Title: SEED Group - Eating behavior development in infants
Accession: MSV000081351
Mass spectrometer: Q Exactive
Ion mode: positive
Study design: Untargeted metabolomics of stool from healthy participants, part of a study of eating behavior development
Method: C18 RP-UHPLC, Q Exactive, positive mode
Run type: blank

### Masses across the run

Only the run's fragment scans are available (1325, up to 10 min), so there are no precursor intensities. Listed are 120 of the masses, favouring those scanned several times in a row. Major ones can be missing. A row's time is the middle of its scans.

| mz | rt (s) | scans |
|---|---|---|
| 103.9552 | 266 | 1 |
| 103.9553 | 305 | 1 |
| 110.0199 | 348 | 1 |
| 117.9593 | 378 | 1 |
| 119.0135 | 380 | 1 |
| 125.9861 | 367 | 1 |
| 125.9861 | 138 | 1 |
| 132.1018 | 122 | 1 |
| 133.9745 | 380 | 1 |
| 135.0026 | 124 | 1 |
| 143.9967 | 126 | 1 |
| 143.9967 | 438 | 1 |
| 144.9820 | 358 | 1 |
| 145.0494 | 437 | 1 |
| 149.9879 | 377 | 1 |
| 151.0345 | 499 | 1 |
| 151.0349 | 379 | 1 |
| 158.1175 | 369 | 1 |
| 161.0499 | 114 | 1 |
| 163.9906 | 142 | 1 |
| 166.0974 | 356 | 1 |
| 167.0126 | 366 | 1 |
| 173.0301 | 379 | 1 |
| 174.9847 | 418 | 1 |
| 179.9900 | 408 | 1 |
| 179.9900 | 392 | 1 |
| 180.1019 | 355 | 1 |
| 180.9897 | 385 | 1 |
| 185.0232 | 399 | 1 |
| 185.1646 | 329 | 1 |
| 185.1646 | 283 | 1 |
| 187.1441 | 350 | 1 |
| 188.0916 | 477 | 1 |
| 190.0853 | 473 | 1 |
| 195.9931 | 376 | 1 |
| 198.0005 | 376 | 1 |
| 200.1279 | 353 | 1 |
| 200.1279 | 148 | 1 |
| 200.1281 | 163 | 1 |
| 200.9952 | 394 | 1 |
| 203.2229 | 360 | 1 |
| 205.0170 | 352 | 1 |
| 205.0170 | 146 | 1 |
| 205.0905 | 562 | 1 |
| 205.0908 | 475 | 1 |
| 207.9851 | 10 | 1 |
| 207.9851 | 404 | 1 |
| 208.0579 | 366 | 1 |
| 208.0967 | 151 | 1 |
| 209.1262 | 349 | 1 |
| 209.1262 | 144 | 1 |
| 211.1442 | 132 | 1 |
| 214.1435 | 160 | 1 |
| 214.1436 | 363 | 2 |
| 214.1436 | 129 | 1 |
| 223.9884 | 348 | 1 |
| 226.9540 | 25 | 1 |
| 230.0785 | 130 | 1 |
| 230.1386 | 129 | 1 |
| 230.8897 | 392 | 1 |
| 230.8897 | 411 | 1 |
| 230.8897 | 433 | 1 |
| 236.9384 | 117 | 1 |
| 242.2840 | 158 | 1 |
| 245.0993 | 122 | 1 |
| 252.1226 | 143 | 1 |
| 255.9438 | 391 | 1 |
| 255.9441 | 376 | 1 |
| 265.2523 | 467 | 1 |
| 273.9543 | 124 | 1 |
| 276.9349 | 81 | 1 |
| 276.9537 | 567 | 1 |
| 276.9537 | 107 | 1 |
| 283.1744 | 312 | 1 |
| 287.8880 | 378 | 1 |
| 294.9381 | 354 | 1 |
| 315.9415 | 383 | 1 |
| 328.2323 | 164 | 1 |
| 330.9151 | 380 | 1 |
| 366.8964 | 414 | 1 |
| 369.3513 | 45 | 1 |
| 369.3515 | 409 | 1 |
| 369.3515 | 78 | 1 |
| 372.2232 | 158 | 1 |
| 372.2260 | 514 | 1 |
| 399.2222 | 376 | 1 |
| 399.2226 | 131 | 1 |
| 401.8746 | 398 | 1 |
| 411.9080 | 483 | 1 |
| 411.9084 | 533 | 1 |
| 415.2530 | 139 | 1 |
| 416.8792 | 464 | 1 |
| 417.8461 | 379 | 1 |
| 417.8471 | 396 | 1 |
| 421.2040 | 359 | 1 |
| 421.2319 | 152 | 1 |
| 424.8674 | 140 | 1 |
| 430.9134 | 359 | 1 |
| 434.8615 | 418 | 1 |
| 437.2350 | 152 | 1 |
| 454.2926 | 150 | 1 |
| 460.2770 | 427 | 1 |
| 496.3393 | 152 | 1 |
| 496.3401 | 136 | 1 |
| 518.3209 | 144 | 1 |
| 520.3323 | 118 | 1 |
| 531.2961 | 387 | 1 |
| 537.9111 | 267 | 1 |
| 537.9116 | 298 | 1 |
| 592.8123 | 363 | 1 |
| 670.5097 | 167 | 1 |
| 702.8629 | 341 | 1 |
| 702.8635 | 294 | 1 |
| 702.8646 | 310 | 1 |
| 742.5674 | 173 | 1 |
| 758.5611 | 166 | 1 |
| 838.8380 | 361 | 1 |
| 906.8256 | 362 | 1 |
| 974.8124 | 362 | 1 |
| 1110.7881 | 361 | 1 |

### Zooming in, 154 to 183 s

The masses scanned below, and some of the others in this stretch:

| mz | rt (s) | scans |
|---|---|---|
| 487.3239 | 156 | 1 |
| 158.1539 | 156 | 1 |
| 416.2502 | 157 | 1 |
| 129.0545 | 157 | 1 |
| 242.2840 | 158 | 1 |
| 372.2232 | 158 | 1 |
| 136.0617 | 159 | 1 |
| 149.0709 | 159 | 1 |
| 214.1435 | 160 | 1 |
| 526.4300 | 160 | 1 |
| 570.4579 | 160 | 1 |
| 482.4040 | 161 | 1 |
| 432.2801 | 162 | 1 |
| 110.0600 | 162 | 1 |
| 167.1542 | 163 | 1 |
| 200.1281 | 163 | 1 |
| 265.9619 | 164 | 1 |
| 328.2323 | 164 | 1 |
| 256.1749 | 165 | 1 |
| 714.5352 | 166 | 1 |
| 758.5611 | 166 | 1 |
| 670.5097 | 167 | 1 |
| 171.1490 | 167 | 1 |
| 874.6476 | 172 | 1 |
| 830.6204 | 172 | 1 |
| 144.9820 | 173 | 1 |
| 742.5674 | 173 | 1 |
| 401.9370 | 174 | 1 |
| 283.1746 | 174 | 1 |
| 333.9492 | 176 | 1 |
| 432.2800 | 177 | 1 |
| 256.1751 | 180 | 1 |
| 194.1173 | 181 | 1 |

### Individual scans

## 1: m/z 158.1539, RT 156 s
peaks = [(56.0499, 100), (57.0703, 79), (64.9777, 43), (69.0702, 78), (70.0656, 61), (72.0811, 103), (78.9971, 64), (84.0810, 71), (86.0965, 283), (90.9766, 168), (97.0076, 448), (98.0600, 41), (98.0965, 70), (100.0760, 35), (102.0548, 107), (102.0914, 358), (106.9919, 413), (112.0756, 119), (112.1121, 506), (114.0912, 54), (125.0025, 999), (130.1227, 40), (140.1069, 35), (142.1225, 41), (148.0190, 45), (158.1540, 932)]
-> Best ion formula, uncertain: C9H20NO+.

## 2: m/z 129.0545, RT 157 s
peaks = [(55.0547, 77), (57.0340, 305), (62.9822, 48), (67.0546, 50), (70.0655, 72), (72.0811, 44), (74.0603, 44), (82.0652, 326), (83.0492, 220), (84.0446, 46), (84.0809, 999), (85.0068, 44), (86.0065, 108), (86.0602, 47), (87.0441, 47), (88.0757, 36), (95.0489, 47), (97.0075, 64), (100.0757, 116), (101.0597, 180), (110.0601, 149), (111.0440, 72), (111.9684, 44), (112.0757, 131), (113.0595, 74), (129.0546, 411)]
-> Precursor loses CO to 101.0597, CH2O2 to 83.0492. Small ions: 111.0440 C6H7O2+, 101.0597 C5H9O2+, 83.0492 C5H7O+, 67.0546 C5H7+, 57.0340 C3H5O+, 55.0547 C4H7+. No confident formula. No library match.

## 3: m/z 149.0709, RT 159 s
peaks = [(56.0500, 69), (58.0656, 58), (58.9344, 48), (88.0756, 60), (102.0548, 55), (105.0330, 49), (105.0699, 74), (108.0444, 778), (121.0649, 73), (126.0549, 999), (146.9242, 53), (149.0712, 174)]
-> Ion formula C8H9N2O+; adduct and structure open.

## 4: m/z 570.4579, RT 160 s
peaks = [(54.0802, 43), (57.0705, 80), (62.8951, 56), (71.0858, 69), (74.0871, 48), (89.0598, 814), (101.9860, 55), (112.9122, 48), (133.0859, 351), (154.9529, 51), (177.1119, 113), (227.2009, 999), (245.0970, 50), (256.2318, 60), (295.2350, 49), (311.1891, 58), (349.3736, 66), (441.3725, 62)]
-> C29H64NO9+; most likely C29H60O9 as [M+NH4]+. No structure assigned. A better scan would help confirm this.
Ranked candidates for C29H60O9 [M+NH4]+:
- CCCCCCCCCCCCCOCCOCCOCCOCCOCCOCCOCCOCCO (0.21)
- CC(C)CCCCCCCCCCOCCOCCOCCOCCOCCOCCOCCOCCO (0.05)
- CCCCCCCCCCOCCOCCOCCOCCOCCOCCOCCOCCOC(C)C (0.04)
- other (0.70)
Peak assignments:
- 227.2009 C14H27O2+
- 177.1119 C8H17O4+
- 133.0859 C6H13O3+
- 89.0598 C4H9O2+
- 71.0858 C5H11+
- 57.0705 C4H9+

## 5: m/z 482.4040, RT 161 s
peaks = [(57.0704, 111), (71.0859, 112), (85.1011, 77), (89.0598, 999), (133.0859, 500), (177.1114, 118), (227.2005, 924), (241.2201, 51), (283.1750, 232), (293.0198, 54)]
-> C25H56NO7+; most likely C25H52O7 as [M+NH4]+. No structure assigned. A better scan would help confirm this.
Ranked candidates for C25H52O7 [M+NH4]+:
- CCCCCCCCCCCCCOCCOCCOCCOCCOCCOCCO (0.25)
- CC(C)CCCCCCCCCCOCCOCCOCCOCCOCCOCCO (0.08)
- other (0.67)
Peak assignments:
- 283.1750 C12H27O7+
- 227.2005 C14H27O2+
- 85.1011 C6H13+
- 71.0859 C5H11+
- 57.0704 C4H9+

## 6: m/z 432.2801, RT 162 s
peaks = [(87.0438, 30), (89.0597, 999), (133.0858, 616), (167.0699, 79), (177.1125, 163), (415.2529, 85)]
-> [M+NH4]+ of C18H38O10, probably Nonaethylene glycol, OCCOCCOCCOCCOCCOCCOCCOCCOCCO. Likely class: Organooxygen compounds.
Ranked candidates for C18H38O10 [M+NH4]+:
- Nonaethylene glycol, OCCOCCOCCOCCOCCOCCOCCOCCOCCO (0.87)
- other (0.13)
Peak assignments:
- 415.2529 C18H39O10+
- 177.1125 C8H17O4+ (*CCOCCOCCOCCO)
- 167.0699 C9H11O3+
- 133.0858 C6H13O3+ (*CCOCCOCCO)
- 89.0597 C4H9O2+ (*CCOCCO)

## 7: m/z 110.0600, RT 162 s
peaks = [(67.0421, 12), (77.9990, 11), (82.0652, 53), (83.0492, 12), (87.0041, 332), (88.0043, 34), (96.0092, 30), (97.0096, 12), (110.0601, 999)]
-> Ion formula C6H8NO+; adduct and structure open. A better scan would help confirm this.

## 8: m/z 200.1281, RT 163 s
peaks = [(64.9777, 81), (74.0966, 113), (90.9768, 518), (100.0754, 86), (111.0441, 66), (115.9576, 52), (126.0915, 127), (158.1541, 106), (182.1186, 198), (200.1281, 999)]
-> Best ion formula, uncertain: C10H18NO3+.

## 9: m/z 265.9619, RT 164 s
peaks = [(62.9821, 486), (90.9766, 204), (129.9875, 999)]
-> Reads as inorganic or metal-containing ion.

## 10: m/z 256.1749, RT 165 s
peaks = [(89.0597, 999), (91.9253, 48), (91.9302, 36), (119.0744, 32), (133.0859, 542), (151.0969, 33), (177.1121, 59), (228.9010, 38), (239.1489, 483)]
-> Likely pentaethylene glycol, OCCOCCOCCOCCOCCO or a close isomer (C10H22O6, [M+NH4]+).
Ranked candidates for C10H22O6 [M+NH4]+:
- pentaethylene glycol, OCCOCCOCCOCCOCCO (0.45)
- other (0.55)
Peak assignments:
- 239.1489 C10H23O6+
- 177.1121 C8H17O4+
- 133.0859 C6H13O3+
- 89.0597 C4H9O2+

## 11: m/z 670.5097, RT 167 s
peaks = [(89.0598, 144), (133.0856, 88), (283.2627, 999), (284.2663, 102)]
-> Tentatively CCCCCCCCCCCCCCCC(=O)OCCOCCOCCOCCOCCOCCOCCOCCOCCO or a related isomer (C34H68O11, [M+NH4]+). Likely class: Fatty Acyls.
Peak assignments:
- 283.2627 C18H35O2+
- 133.0856 C6H13O3+
- 89.0598 C4H9O2+

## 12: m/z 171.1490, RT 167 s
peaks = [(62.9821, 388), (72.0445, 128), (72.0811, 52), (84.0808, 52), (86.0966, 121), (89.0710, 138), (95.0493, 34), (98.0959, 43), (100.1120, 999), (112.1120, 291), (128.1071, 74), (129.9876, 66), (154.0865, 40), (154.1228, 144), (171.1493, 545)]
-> C9H19N2O+; most likely C9H18N2O as [M+H]+. No structure assigned.
Peak assignments:
- 171.1493 C9H19N2O+ (precursor)
- 154.1228 C9H16NO+
- 128.1071 C7H14NO+
- 112.1120 C7H14N+
- 100.1120 C6H14N+
- 98.0959 C6H12N+
- 89.0710 C3H9N2O+
- 86.0966 C5H12N+
- 84.0808 C5H10N+
- 72.0811 C4H10N+
- 72.0445 C3H6NO+

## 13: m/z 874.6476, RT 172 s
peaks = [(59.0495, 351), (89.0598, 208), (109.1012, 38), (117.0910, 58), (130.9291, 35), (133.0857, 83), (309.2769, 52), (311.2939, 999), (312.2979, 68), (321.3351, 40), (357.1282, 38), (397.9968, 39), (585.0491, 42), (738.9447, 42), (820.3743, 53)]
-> C44H92NO15+; most likely C44H88O15 as [M+NH4]+. No structure assigned.
Ranked candidates for C44H88O15 [M+NH4]+:
- CCCCCCCCCCCCCCCCCC(=O)OCCOCCOCCOCCOCCOCCOCCOCCOCCOCCOCCOCCOCCO (in silico) (0.22)
- other (0.78)
Peak assignments:
- 311.2939 C20H39O2+
- 133.0857 C6H13O3+
- 117.0910 C6H13O2+
- 89.0598 C4H9O2+
- 59.0495 C3H7O+

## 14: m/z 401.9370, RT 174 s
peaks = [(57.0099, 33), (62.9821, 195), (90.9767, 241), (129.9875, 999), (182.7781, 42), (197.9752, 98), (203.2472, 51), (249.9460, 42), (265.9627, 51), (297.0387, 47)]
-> Reads as inorganic or metal-containing ion.

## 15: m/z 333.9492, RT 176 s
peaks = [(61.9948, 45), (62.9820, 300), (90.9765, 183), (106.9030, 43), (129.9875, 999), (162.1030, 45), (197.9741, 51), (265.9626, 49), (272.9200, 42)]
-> Reads as inorganic or metal-containing ion.

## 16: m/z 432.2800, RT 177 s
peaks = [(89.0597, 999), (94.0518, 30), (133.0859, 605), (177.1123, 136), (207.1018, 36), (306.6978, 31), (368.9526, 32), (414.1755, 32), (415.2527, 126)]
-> [M+NH4]+ of C18H38O10, probably Nonaethylene glycol, OCCOCCOCCOCCOCCOCCOCCOCCOCCO.
Ranked candidates for C18H38O10 [M+NH4]+:
- Nonaethylene glycol, OCCOCCOCCOCCOCCOCCOCCOCCOCCO (0.87)
- other (0.13)
Peak assignments:
- 415.2527 C18H39O10+
- 177.1123 C8H17O4+ (*CCOCCOCCOCCO)
- 133.0859 C6H13O3+ (*CCOCCOCCO)
- 89.0597 C4H9O2+ (*CCOCCO)

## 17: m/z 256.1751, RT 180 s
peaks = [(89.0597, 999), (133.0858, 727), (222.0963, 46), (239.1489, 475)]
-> Likely pentaethylene glycol, OCCOCCOCCOCCOCCO or a close isomer (C10H22O6, [M+NH4]+). Likely class: Organooxygen compounds.
Ranked candidates for C10H22O6 [M+NH4]+:
- pentaethylene glycol, OCCOCCOCCOCCOCCO (0.45)
- other (0.55)
Peak assignments:
- 239.1489 C10H23O6+
- 133.0858 C6H13O3+
- 89.0597 C4H9O2+

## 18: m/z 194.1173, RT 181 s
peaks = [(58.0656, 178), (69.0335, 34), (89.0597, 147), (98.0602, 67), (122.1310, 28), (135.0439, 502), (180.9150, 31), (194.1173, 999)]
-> Best ion formula, uncertain: C11H16NO2+.
Ranked candidates for C11H16NO2 [M]+:
- (3-carboxyphenyl)methyl-trimethylazanium, C[N+](C)(C)Cc1cccc(C(=O)O)c1 (0.28)
- (4-carboxyphenyl)methyl-trimethylazanium, C[N+](C)(C)Cc1ccc(C(=O)O)cc1 (0.05)
- other (0.67)
Peak assignments:
- 194.1173 C11H16NO2+ (precursor)
- 135.0439 C8H7O2+
- 98.0602 C5H8NO+
- 69.0335 C4H5O+
- 58.0656 C3H8N+

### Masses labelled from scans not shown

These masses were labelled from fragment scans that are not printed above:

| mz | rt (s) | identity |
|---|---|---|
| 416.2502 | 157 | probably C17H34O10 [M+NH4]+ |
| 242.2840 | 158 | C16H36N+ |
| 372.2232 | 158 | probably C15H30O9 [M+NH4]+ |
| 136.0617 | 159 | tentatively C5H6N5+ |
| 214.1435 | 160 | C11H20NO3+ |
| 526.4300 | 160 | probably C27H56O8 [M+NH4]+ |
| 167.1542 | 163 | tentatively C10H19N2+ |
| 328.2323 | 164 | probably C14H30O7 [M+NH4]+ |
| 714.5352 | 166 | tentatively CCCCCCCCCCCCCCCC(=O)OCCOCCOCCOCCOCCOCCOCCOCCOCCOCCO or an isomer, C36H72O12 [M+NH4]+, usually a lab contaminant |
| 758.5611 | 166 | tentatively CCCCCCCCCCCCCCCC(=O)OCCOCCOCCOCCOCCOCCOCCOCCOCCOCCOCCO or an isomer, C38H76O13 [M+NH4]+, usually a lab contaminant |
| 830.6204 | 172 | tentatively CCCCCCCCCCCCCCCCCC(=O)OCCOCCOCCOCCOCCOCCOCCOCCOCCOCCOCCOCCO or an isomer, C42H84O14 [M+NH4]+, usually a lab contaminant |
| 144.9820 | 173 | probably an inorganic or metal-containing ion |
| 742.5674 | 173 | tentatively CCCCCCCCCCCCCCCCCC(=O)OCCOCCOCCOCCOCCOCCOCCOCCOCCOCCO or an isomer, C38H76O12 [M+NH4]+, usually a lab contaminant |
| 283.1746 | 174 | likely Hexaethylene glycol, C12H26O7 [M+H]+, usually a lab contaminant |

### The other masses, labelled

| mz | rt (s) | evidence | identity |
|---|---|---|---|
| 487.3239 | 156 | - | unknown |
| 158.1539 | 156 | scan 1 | tentatively C9H20NO+ |
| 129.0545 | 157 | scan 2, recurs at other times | unknown (perhaps background, or a peak's tail) |
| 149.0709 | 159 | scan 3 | probably C8H9N2O+ |
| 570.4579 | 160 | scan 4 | probably C29H60O9 [M+NH4]+ |
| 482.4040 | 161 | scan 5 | probably C25H52O7 [M+NH4]+ |
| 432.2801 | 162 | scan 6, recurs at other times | likely Nonaethylene glycol, C18H38O10 [M+NH4]+, usually a lab contaminant (perhaps background, or a peak's tail) |
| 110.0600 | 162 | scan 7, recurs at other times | probably C6H8NO+ (perhaps background, or a peak's tail) |
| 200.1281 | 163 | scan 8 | tentatively C10H18NO3+ |
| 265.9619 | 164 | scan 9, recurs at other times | probably an inorganic or metal-containing ion (perhaps background, or a peak's tail) |
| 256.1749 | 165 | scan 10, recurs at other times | likely pentaethylene glycol or an isomer, C10H22O6 [M+NH4]+, usually a lab contaminant (perhaps background, or a peak's tail) |
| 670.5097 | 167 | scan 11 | tentatively CCCCCCCCCCCCCCCC(=O)OCCOCCOCCOCCOCCOCCOCCOCCOCCO or an isomer, C34H68O11 [M+NH4]+, usually a lab contaminant |
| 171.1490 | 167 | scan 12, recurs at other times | probably C9H18N2O [M+H]+ (perhaps background, or a peak's tail) |
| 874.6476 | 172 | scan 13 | probably C44H88O15 [M+NH4]+ |
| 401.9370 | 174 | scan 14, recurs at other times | probably an inorganic or metal-containing ion (perhaps background, or a peak's tail) |
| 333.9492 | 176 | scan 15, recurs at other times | probably an inorganic or metal-containing ion (perhaps background, or a peak's tail) |
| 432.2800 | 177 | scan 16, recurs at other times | likely Nonaethylene glycol, C18H38O10 [M+NH4]+, usually a lab contaminant (perhaps background, or a peak's tail) |
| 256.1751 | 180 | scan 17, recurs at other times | likely pentaethylene glycol or an isomer, C10H22O6 [M+NH4]+, usually a lab contaminant (perhaps background, or a peak's tail) |
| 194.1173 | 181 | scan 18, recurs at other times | tentatively C11H16NO2+ (perhaps background, or a peak's tail) |